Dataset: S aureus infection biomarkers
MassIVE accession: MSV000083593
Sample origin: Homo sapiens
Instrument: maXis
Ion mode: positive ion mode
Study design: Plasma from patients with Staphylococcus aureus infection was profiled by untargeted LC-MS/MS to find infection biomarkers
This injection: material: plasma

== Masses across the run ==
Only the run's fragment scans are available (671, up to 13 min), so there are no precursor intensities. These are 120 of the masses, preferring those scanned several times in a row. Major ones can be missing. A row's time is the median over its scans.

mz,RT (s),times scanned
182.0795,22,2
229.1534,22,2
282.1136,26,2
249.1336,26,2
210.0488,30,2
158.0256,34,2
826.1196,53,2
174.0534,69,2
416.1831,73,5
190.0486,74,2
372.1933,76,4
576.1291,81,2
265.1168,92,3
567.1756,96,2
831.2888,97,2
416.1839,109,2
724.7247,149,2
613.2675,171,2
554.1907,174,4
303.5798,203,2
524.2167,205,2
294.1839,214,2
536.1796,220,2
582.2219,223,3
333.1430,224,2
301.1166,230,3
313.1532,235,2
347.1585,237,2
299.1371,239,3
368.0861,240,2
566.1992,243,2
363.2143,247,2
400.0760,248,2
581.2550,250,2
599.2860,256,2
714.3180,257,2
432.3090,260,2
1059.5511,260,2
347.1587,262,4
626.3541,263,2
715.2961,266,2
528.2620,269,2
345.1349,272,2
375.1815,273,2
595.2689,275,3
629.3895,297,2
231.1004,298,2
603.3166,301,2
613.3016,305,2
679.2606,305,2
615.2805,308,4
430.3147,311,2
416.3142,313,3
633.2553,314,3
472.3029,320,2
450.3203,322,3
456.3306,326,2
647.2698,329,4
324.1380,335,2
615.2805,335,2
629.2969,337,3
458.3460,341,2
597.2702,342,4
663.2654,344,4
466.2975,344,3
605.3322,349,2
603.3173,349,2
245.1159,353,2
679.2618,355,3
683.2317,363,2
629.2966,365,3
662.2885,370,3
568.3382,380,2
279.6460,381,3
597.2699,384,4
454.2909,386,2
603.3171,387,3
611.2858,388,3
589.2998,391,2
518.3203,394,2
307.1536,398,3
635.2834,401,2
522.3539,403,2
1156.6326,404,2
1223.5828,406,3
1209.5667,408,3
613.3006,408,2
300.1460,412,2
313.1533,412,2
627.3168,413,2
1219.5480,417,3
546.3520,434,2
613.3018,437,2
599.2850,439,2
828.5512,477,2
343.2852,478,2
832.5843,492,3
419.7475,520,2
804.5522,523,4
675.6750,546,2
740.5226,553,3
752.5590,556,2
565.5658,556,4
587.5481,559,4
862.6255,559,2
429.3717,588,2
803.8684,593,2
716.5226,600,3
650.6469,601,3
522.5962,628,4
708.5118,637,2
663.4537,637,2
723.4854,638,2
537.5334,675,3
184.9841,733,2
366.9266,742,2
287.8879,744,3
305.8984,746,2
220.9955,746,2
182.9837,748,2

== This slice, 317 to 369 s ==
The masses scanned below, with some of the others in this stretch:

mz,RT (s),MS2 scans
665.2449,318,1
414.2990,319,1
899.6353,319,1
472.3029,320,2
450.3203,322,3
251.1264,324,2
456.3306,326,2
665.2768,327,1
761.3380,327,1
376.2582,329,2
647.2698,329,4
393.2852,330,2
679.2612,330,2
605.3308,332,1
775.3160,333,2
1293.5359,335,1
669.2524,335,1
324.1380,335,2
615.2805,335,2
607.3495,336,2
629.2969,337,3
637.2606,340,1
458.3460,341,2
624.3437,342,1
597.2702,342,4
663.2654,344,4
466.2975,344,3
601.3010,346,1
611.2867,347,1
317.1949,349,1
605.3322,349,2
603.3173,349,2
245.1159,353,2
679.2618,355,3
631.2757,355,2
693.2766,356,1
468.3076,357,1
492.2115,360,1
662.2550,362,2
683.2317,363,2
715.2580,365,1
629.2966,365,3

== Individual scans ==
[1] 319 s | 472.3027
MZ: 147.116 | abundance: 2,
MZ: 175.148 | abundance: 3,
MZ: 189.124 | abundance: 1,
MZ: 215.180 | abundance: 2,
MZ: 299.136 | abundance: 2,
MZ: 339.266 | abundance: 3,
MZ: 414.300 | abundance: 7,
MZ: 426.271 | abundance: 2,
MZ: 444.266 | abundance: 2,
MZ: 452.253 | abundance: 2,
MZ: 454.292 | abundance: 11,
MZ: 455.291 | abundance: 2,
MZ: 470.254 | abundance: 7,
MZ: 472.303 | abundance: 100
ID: Best ion formula, uncertain: C26H43NNaO5+. Likely class: Steroids and steroid derivatives.
Chance of each structure for C26H43NO5 [M+Na]+:
  glycodeoxycholic acid, CC(CCC(=O)NCC(=O)O)C1CCC2C3CCC4CC(O)CCC4(C)C3CC(O)C12C (28%)
  Glycohyodeoxycholic acid, CC(CCC(=O)NCC(=O)O)C1CCC2C3CC(O)C4CC(O)CCC4(C)C3CCC12C (8%)
  something else (64%)
Peak formulas, by exact mass:
  472.303: C26H43NNaO5+ precursor
  454.292: C26H41NNaO4+ loss of H2O
  444.266: C24H39NNaO5+ loss of C2H4
  414.300: C26H40NO3+
  175.148: C13H19+
  147.116: C11H15+

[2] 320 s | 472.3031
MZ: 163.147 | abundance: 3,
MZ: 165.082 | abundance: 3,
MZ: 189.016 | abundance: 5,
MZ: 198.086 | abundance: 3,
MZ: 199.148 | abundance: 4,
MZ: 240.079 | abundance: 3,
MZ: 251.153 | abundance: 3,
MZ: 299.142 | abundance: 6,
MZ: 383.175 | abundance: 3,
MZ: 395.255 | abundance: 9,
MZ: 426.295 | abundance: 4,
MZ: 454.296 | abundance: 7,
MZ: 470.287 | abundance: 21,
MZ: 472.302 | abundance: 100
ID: Best ion formula, uncertain: C26H43NNaO5+.

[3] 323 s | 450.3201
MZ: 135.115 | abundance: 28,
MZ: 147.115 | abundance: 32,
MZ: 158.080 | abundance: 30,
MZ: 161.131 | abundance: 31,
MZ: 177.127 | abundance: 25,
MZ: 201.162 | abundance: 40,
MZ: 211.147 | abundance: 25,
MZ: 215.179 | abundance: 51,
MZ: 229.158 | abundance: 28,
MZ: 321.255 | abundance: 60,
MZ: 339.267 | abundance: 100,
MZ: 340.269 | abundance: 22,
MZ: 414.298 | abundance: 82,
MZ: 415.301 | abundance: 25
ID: [M+H]+ of C26H43NO5, probably Glycoursodeoxycholic acid, CC(CCC(=O)NCC(=O)O)C1CCC2C3C(O)CC4CC(O)CCC4(C)C3CCC12C. Likely class: Steroids and steroid derivatives.
Chance of each structure for C26H43NO5 [M+H]+:
  Glycoursodeoxycholic acid, CC(CCC(=O)NCC(=O)O)C1CCC2C3C(O)CC4CC(O)CCC4(C)C3CCC12C (82%)
  glycodeoxycholic acid, CC(CCC(=O)NCC(=O)O)C1CCC2C3CCC4CC(O)CCC4(C)C3CC(O)C12C (3%)
  something else (15%)
Peak formulas, by exact mass:
  414.298: C26H40NO3+ loss of 2 H2O
  339.267: C24H35O+
  321.255: C24H33+
  229.158: C16H21O+
  215.179: C16H23+
  211.147: C16H19+
  201.162: C15H21+
  177.127: C12H17O+
  161.131: C12H17+
  158.080: C7H12NO3+ from *C(C)CCC(=O)NCC(=O)O
  147.115: C11H15+
  135.115: C10H15+

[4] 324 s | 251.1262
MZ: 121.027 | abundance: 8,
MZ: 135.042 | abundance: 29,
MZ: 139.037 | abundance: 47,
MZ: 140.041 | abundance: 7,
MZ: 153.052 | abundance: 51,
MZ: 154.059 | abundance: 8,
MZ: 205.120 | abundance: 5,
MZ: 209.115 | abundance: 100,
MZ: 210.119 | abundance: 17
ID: C14H19O4+; most likely C14H18O4 as [M+H]+. No structure assigned.
Peak formulas, by exact mass:
  209.115: C12H17O3+ loss of C2H2O
  205.120: C13H17O2+ loss of CH2O2
  153.052: C8H9O3+ loss of C6H10O
  139.037: C7H7O3+
  135.042: C8H7O2+
  121.027: C7H5O2+

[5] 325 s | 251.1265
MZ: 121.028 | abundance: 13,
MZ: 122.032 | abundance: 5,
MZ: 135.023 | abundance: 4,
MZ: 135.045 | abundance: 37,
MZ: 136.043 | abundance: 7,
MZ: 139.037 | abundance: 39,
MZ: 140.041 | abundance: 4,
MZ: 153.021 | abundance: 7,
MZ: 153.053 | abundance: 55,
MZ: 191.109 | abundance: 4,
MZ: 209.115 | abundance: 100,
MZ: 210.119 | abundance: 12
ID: C14H19O4+; most likely C14H18O4 as [M+H]+. No structure assigned.
Peak formulas, by exact mass:
  209.115: C12H17O3+ loss of C2H2O
  153.053: C8H9O3+ loss of C6H10O
  139.037: C7H7O3+
  121.028: C7H5O2+

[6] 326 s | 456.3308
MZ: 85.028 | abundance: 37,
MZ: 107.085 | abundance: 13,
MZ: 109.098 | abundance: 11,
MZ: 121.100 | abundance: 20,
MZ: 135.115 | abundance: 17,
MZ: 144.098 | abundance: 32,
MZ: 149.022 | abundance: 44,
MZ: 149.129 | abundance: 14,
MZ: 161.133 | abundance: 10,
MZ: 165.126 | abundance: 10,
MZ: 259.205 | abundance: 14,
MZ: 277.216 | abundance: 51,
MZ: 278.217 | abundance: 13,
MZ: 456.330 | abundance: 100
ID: Best ion formula, uncertain: C25H46NO6+.
Peak formulas, by exact mass:
  456.330: C25H46NO6+ precursor
  277.216: C18H29O2+
  165.126: C11H17O+
  149.022: C8H5O3+
  135.115: C10H15+
  121.100: C9H13+
  107.085: C8H11+
  85.028: C4H5O2+

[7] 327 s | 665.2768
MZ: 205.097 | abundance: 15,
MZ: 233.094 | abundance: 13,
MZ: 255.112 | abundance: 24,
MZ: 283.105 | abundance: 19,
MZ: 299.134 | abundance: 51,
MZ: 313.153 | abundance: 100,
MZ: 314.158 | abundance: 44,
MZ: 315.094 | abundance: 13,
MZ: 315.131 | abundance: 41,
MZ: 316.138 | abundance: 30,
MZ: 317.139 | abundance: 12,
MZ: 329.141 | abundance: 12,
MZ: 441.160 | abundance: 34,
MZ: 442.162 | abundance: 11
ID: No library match. Tentative formulas, best first: C28H45N2O16+ 0.09.

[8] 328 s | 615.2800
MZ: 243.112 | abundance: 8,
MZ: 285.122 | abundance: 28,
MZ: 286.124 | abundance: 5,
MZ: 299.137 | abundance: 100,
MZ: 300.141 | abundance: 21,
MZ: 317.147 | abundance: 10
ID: Best ion formula, uncertain: C34H39N4O7+.
Peak formulas, by exact mass:
  317.147: C17H21N2O4+
  299.137: C17H19N2O3+
  243.112: C14H15N2O2+

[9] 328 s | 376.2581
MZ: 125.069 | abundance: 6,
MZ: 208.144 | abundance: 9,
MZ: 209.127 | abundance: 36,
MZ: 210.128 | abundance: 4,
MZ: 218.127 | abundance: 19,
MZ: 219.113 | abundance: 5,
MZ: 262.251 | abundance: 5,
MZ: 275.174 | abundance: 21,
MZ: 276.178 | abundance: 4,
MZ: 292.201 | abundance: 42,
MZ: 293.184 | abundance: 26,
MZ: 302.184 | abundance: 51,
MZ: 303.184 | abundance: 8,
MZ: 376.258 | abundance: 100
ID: [M+H]+ of C21H33N3O3; best candidate, uncertain: CC(C)(C)C(=O)Nc1cc(NC(=O)C(C)(C)C)cc(NC(=O)C(C)(C)C)c1. Likely class: Benzene and substituted derivatives.
Chance of each structure for C21H33N3O3 [M+H]+:
  CC(C)(C)C(=O)Nc1cc(NC(=O)C(C)(C)C)cc(NC(=O)C(C)(C)C)c1 (70%)
  something else (30%)
Peak formulas, by exact mass:
  376.258: C21H34N3O3+ precursor
  302.184: C17H24N3O2+ loss of C4H10O
  275.174: C16H23N2O2+
  262.251: C18H32N+
  218.127: C12H16N3O+
  209.127: C11H17N2O2+
  125.069: C6H9N2O+

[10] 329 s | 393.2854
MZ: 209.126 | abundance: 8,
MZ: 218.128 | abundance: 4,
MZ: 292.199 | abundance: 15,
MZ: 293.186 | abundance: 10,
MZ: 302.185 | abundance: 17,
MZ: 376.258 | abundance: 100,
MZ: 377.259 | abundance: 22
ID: Elutes with scan 9, and together they fit one molecule, C21H33N3O3, as [M+H]+ there and [M+NH4]+ here. [M+NH4]+ of C21H33N3O3; best candidate, uncertain: CC(C)(C)C(=O)Nc1cc(NC(=O)C(C)(C)C)cc(NC(=O)C(C)(C)C)c1. Likely class: Benzene and substituted derivatives.
Chance of each structure for C21H33N3O3 [M+NH4]+:
  CC(C)(C)C(=O)Nc1cc(NC(=O)C(C)(C)C)cc(NC(=O)C(C)(C)C)c1 (67%)
  N-[3,5-bis(2-methylbutanoylamino)phenyl]-2-methylbutanamide, CCC(C)C(=O)Nc1cc(NC(=O)C(C)CC)cc(NC(=O)C(C)CC)c1 (5%)
  something else (28%)
Peak formulas, by exact mass:
  376.258: C21H34N3O3+ loss of NH3
  292.199: C16H26N3O2+
  218.128: C12H16N3O+
  209.126: C11H17N2O2+

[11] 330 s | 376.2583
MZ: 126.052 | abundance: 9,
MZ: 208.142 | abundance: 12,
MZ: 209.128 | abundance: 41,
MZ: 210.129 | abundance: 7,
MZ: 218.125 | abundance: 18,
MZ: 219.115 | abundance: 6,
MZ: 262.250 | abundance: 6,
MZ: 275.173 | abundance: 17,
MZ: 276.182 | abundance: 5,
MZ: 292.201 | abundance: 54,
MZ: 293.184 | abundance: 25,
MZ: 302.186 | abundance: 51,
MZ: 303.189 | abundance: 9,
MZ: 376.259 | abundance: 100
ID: [M+H]+ of C21H33N3O3; best candidate, uncertain: CC(C)(C)C(=O)Nc1cc(NC(=O)C(C)(C)C)cc(NC(=O)C(C)(C)C)c1. Likely class: Benzene and substituted derivatives.
Chance of each structure for C21H33N3O3 [M+H]+:
  CC(C)(C)C(=O)Nc1cc(NC(=O)C(C)(C)C)cc(NC(=O)C(C)(C)C)c1 (70%)
  something else (30%)
Peak formulas, by exact mass:
  376.259: C21H34N3O3+ precursor
  302.186: C17H24N3O2+ loss of C4H10O
  275.173: C16H23N2O2+
  262.250: C18H32N+
  218.125: C12H16N3O+
  209.128: C11H17N2O2+
  208.142: C11H18N3O+

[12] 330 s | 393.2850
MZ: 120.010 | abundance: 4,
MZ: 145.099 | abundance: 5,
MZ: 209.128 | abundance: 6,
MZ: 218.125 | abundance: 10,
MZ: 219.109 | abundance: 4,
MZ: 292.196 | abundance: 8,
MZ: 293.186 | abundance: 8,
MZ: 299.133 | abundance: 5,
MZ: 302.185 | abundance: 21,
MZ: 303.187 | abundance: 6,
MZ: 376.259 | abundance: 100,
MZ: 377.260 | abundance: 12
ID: Appears at about the same time as scan 9, and the two masses fit one molecule, C21H33N3O3, as [M+H]+ there and [M+NH4]+ here. [M+NH4]+ of C21H33N3O3; best candidate, uncertain: CC(C)(C)C(=O)Nc1cc(NC(=O)C(C)(C)C)cc(NC(=O)C(C)(C)C)c1. Likely class: Benzene and substituted derivatives.
Chance of each structure for C21H33N3O3 [M+NH4]+:
  CC(C)(C)C(=O)Nc1cc(NC(=O)C(C)(C)C)cc(NC(=O)C(C)(C)C)c1 (65%)
  N-[3,5-bis(2-methylbutanoylamino)phenyl]-2-methylbutanamide, CCC(C)C(=O)Nc1cc(NC(=O)C(C)CC)cc(NC(=O)C(C)CC)c1 (5%)
  something else (30%)
Peak formulas, by exact mass:
  376.259: C21H34N3O3+ loss of NH3
  219.109: C12H15N2O2+
  218.125: C12H16N3O+
  145.099: C11H13+

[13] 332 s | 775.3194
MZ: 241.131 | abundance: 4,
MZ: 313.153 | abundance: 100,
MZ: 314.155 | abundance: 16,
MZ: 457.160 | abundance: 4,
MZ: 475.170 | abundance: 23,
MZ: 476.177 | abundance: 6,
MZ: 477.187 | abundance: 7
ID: C40H47N4O12+; most likely C40H46N4O12 as [M+H]+. No structure assigned. Likely class: Tetrapyrroles and derivatives.
Peak formulas, by exact mass:
  313.153: C18H21N2O3+
  241.131: C15H17N2O+

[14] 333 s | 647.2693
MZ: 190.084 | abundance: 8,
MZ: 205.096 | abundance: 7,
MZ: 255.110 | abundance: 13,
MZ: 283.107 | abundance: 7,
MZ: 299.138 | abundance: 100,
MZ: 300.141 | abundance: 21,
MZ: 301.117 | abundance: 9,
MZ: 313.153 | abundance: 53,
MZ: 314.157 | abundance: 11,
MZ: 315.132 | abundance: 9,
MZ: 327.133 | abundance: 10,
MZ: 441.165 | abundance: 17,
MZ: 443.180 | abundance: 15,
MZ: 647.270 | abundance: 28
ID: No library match. Tentative formulas, best first: C34H39N4O9+ 0.13.

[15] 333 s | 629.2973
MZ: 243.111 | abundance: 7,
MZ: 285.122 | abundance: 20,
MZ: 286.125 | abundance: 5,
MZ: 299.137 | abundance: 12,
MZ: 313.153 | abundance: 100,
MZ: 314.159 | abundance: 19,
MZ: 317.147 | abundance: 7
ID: Best ion formula, uncertain: C35H41N4O7+. Likely class: Tetrapyrroles and derivatives.
Peak formulas, by exact mass:
  317.147: C17H21N2O4+
  299.137: C17H19N2O3+
  243.111: C14H15N2O2+

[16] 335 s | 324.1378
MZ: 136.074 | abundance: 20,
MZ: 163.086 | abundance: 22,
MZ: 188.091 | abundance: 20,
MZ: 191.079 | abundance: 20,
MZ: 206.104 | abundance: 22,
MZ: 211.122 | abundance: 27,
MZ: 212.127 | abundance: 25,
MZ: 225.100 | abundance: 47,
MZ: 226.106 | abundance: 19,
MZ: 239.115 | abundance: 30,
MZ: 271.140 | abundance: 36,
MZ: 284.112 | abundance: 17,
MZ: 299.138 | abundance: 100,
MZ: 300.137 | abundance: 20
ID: Probably not a sample metabolite as such: calcium adduct ion, CaC16H27NOCl+.

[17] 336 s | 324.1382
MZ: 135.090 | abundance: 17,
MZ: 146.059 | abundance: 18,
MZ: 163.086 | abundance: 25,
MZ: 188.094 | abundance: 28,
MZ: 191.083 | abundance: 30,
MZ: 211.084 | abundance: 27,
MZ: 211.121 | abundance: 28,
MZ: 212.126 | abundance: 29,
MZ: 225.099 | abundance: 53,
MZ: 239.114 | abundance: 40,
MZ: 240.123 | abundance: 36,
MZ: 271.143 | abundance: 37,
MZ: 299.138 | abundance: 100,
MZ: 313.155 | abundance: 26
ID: Probably not a sample metabolite as such: calcium adduct ion, CaC16H27NOCl+.

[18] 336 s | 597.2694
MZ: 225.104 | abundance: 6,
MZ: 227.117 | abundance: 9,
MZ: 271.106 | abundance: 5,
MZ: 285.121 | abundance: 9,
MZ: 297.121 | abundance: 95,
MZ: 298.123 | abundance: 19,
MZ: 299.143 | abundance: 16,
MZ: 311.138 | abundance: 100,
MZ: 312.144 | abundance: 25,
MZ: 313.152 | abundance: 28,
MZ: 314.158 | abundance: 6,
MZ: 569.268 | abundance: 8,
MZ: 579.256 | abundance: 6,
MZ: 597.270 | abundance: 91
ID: C34H37N4O6+; most likely C34H36N4O6 as [M+H]+. No structure assigned. Likely class: Tetrapyrroles and derivatives.
Chance of each structure for C34H36N4O6 [M+H]+:
  C=CC1=C(C)C(C=c2[nH]c(=Cc3[nH]c(C=C4NC(=O)C(C)=C4C=C)c(C)c3CCC(=O)O)c(CCC(=O)OC)c2C)=NC1=O (in silico) (5%)
  C=CC1=C(C)C(C=c2[nH]c(=Cc3[nH]c(C=C4NC(=O)C(C)=C4C=C)c(C)c3CCC(=O)OC)c(CCC(=O)O)c2C)=NC1=O (in silico) (5%)
  something else (90%)
Peak formulas, by exact mass:
  597.270: C34H37N4O6+ precursor
  579.256: C34H35N4O5+ loss of H2O
  569.268: C33H37N4O5+ loss of CO
  313.152: C18H21N2O3+
  299.143: C22H19O+
  297.121: C17H17N2O3+
  285.121: C16H17N2O3+
  271.106: C15H15N2O3+
  227.117: C14H15N2O+

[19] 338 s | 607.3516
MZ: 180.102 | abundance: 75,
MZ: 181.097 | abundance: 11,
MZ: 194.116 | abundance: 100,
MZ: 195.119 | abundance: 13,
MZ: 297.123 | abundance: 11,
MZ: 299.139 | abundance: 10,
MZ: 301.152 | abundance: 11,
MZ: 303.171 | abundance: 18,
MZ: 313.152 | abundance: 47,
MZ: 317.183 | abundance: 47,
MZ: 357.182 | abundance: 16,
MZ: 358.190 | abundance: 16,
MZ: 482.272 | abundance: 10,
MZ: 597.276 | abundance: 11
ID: C34H47N4O6+; most likely C34H46N4O6 as [M+H]+. No structure assigned. Likely class: Tetrapyrroles and derivatives. This scan alone may not settle the call.
Peak formulas, by exact mass:
  358.190: C23H24N3O+
  357.182: C25H25O2+
  317.183: C18H25N2O3+
  313.152: C18H21N2O3+
  303.171: C22H23O+
  301.152: C17H21N2O3+
  194.116: C11H16NO2+
  181.097: C9H13N2O2+
  180.102: C10H14NO2+

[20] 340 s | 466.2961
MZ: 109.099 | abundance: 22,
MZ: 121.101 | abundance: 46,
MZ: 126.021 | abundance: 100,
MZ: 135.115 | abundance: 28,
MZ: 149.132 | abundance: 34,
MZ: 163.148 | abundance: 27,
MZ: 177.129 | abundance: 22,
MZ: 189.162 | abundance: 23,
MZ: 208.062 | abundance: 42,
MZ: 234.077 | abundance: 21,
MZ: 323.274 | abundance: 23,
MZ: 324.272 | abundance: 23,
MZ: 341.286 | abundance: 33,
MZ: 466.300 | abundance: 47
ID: Ion formula C26H44NO4S+; adduct and structure open. Likely class: Steroids and steroid derivatives.
Peak formulas, by exact mass:
  466.300: C26H44NO4S+ precursor
  341.286: C21H41OS+
  324.272: C20H38NS+
  234.077: C9H16NO4S+
  208.062: C7H14NO4S+
  189.162: C14H21+
  177.129: C9H21OS+
  163.148: C12H19+
  149.132: C11H17+
  135.115: C10H15+
  126.021: C2H8NO3S+
  121.101: C9H13+
  109.099: C8H13+

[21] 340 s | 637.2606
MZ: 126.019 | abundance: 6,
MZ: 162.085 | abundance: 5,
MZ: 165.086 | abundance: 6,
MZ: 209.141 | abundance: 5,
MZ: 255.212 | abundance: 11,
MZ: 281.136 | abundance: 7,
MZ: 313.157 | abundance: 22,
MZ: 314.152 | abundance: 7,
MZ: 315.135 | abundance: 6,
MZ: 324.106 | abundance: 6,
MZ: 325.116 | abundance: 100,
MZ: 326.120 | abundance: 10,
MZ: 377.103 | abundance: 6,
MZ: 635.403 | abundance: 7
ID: Best ion formula, uncertain: C34H38N4NaO7+. Another ion of the same compound would help confirm this.
Peak formulas, by exact mass:
  162.085: C5H12N3O3+
  126.019: C5H4NO3+

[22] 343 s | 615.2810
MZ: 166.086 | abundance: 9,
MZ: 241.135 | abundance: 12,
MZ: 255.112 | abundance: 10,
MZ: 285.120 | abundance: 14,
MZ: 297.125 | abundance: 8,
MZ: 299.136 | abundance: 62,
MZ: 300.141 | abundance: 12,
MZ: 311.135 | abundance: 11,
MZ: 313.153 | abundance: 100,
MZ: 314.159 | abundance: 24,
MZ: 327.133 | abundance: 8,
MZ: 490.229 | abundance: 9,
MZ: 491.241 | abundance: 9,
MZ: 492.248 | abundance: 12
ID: Best ion formula, uncertain: C34H39N4O7+.
Peak formulas, by exact mass:
  299.136: C17H19N2O3+
  297.125: C22H17O+
  241.135: C8H21N2O6+
  166.086: C9H12NO2+

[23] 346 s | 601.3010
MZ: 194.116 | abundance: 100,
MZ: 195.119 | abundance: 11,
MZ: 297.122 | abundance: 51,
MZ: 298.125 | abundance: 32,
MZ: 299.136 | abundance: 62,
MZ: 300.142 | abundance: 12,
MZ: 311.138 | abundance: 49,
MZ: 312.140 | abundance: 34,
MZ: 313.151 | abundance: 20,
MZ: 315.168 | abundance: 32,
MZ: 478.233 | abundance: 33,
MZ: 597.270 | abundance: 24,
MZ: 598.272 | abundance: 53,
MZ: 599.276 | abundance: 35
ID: C34H41N4O6+; most likely C34H40N4O6 as [M+H]+. No structure assigned. Likely class: Tetrapyrroles and derivatives.
Peak formulas, by exact mass:
  315.168: C18H23N2O3+
  312.140: C15H22NO6+
  299.136: C17H19N2O3+
  298.125: C14H20NO6+
  194.116: C11H16NO2+

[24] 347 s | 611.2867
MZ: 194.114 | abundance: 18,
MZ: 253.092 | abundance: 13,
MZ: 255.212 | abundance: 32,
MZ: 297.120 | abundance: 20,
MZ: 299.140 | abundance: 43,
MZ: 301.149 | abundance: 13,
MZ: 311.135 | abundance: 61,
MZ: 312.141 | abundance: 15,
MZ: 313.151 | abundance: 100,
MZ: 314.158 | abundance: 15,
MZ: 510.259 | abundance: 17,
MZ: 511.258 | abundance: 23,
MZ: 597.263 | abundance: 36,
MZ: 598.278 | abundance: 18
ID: Best ion formula, uncertain: C35H39N4O6+.
Chance of each structure for C35H38N4O6 [M+H]+:
  COc1cc(-c2ccc(N3CCCN(c4ccc(-c5cc(OC)c(C(C)=O)c(OC)c5)cn4)CC3)nc2)cc(OC)c1C(C)=O (16%)
  something else (84%)
Peak formulas, by exact mass:
  597.263: C34H37N4O6+ loss of CH2
  511.258: C32H35N2O4+
  314.158: C15H24NO6+
  313.151: C18H21N2O3+
  299.140: C22H19O+
  253.092: C10H13N4O4+

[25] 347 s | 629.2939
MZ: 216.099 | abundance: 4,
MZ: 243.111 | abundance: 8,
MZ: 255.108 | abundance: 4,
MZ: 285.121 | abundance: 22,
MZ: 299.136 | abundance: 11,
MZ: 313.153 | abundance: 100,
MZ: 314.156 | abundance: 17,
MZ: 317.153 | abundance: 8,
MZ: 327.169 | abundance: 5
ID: Best ion formula, uncertain: C35H41N4O7+. Likely class: Tetrapyrroles and derivatives.
Peak formulas, by exact mass:
  317.153: C22H21O2+
  299.136: C17H19N2O3+
  285.121: C16H17N2O3+
  243.111: C14H15N2O2+
  216.099: C13H14NO2+

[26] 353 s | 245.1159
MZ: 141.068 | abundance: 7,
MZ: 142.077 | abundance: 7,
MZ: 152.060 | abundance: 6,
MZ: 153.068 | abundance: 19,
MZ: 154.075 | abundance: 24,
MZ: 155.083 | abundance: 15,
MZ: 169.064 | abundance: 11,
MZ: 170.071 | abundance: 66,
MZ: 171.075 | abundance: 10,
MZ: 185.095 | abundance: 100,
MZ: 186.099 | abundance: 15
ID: [M+H]+ of C15H16O3, probably methyl (2S)-2-(6-methoxynaphthalen-2-yl)propanoate, COC(=O)C(C)c1ccc2cc(OC)ccc2c1. Likely class: Naphthalenes.
Chance of each structure for C15H16O3 [M+H]+:
  methyl (2S)-2-(6-methoxynaphthalen-2-yl)propanoate, COC(=O)C(C)c1ccc2cc(OC)ccc2c1 (73%)
  something else (27%)
Peak formulas, by exact mass:
  185.095: C13H13O+ from *C(C)c1ccc2cc(OC)ccc2c1
  169.064: C12H9O+ loss of C3H8O2
  155.083: C12H11+ loss of C3H6O3
  153.068: C12H9+ loss of C3H8O3
  141.068: C11H9+

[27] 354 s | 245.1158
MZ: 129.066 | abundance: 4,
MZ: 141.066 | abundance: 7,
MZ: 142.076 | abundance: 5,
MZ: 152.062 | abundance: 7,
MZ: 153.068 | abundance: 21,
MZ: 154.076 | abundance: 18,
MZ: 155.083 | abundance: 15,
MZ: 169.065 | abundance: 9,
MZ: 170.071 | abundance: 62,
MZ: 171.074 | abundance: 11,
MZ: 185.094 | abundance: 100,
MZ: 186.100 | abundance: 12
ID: [M+H]+ of C15H16O3, probably methyl (2S)-2-(6-methoxynaphthalen-2-yl)propanoate, COC(=O)C(C)c1ccc2cc(OC)ccc2c1. Likely class: Naphthalenes.
Chance of each structure for C15H16O3 [M+H]+:
  methyl (2S)-2-(6-methoxynaphthalen-2-yl)propanoate, COC(=O)C(C)c1ccc2cc(OC)ccc2c1 (73%)
  something else (27%)
Peak formulas, by exact mass:
  185.094: C13H13O+ from *C(C)c1ccc2cc(OC)ccc2c1
  155.083: C12H11+ loss of C3H6O3
  153.068: C12H9+ loss of C3H8O3

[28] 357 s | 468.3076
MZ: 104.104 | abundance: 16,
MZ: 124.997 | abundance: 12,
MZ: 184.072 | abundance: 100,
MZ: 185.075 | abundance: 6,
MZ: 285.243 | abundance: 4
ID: Ion formula C22H47NO7P+; adduct and structure open. Likely class: Glycerophospholipids.
Peak formulas, by exact mass:
  184.072: C5H15NO4P+

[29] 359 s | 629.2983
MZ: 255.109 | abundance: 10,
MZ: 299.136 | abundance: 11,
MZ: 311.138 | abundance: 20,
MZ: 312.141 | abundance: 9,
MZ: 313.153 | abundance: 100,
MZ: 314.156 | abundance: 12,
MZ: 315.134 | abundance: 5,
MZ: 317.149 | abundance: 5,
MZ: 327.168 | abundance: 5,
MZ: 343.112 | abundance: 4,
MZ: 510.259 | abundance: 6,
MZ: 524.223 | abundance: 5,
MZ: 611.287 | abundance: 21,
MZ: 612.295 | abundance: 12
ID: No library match. No confident formula. Losses from the precursor: H2O to 611.287.

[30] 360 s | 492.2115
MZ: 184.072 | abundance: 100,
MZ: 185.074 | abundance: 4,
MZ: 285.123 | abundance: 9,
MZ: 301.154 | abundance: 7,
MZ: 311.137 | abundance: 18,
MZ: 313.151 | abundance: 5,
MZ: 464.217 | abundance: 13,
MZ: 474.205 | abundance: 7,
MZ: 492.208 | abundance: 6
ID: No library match. Tentative formulas, best first: C27H30N3O6+ 0.21. Losses from the precursor: CO to 464.217.

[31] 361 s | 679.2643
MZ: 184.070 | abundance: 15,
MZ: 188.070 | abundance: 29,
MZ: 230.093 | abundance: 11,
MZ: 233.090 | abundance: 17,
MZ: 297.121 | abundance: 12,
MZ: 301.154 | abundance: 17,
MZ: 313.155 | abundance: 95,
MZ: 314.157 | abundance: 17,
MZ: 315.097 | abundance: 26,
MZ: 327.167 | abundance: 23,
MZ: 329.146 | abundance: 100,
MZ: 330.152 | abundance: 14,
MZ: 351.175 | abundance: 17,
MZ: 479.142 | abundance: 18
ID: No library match. No confident formula.

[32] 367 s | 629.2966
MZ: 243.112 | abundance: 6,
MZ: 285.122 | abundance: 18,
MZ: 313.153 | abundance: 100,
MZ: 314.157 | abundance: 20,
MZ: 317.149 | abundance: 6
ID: Best ion formula, uncertain: C35H41N4O7+. Likely class: Tetrapyrroles and derivatives.
Peak formulas, by exact mass:
  243.112: C14H15N2O2+

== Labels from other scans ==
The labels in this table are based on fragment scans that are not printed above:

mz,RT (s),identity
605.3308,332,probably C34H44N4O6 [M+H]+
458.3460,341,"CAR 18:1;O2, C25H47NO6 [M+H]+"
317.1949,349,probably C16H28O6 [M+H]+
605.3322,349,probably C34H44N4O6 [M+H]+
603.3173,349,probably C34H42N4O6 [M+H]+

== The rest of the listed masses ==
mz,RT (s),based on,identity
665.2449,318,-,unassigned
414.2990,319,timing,probably [M+H-2H2O]+ of the molecule that gives 450.3203 (likely Glycoursodeoxycholic acid)
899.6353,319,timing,probably [2M+H]+ of the molecule that gives 450.3203 (likely Glycoursodeoxycholic acid)
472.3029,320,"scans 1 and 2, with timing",probably [M+Na]+ of the molecule that gives 450.3203 (likely Glycoursodeoxycholic acid)
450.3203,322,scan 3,"likely Glycoursodeoxycholic acid, C26H43NO5 [M+H]+"
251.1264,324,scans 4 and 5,probably C14H18O4 [M+H]+
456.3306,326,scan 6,tentatively C25H46NO6+
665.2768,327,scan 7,unassigned
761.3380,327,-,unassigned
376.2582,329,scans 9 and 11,"tentatively CC(C)(C)C(=O)Nc1cc(NC(=O)C(C)(C)C)cc(NC(=O)C(C)(C)C)c1, C21H33N3O3 [M+H]+, usually a lab contaminant"
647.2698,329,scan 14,unassigned
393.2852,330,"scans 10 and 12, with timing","probably [M+NH4]+ of the molecule that gives 376.2582 (C21H33N3O3), usually a lab contaminant"
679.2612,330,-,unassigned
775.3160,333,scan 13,probably C40H46N4O12 [M+H]+
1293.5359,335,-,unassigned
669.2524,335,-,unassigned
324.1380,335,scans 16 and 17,probably a calcium adduct ion
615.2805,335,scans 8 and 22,tentatively C34H39N4O7+
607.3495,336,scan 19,probably C34H46N4O6 [M+H]+
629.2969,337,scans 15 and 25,tentatively C35H41N4O7+
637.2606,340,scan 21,tentatively C34H38N4NaO7+
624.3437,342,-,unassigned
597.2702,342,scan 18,probably C34H36N4O6 [M+H]+
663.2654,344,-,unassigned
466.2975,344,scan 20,C26H44NO4S+
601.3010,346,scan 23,probably C34H40N4O6 [M+H]+
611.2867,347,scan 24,tentatively C35H39N4O6+
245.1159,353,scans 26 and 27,"likely methyl (2S)-2-(6-methoxynaphthalen-2-yl)propanoate, C15H16O3 [M+H]+"
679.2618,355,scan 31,unassigned
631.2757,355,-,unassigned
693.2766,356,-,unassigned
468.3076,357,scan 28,C22H47NO7P+
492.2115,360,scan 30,unassigned
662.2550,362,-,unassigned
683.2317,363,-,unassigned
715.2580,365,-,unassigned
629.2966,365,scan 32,tentatively C35H41N4O7+

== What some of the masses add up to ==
- At 322 s, 4 masses probably come from one molecule, likely Glycoursodeoxycholic acid (C26H43NO5): 450.3203 [M+H]+, 472.3029 [M+Na]+, 414.2990 [M+H-2H2O]+ and 899.6353 [2M+H]+.
- At 329 s, 2 masses probably come from one molecule, tentatively CC(C)(C)C(=O)Nc1cc(NC(=O)C(C)(C)C)cc(NC(=O)C(C)(C)C)c1 (C21H33N3O3), usually a lab contaminant: 376.2582 [M+H]+ and 393.2852 [M+NH4]+.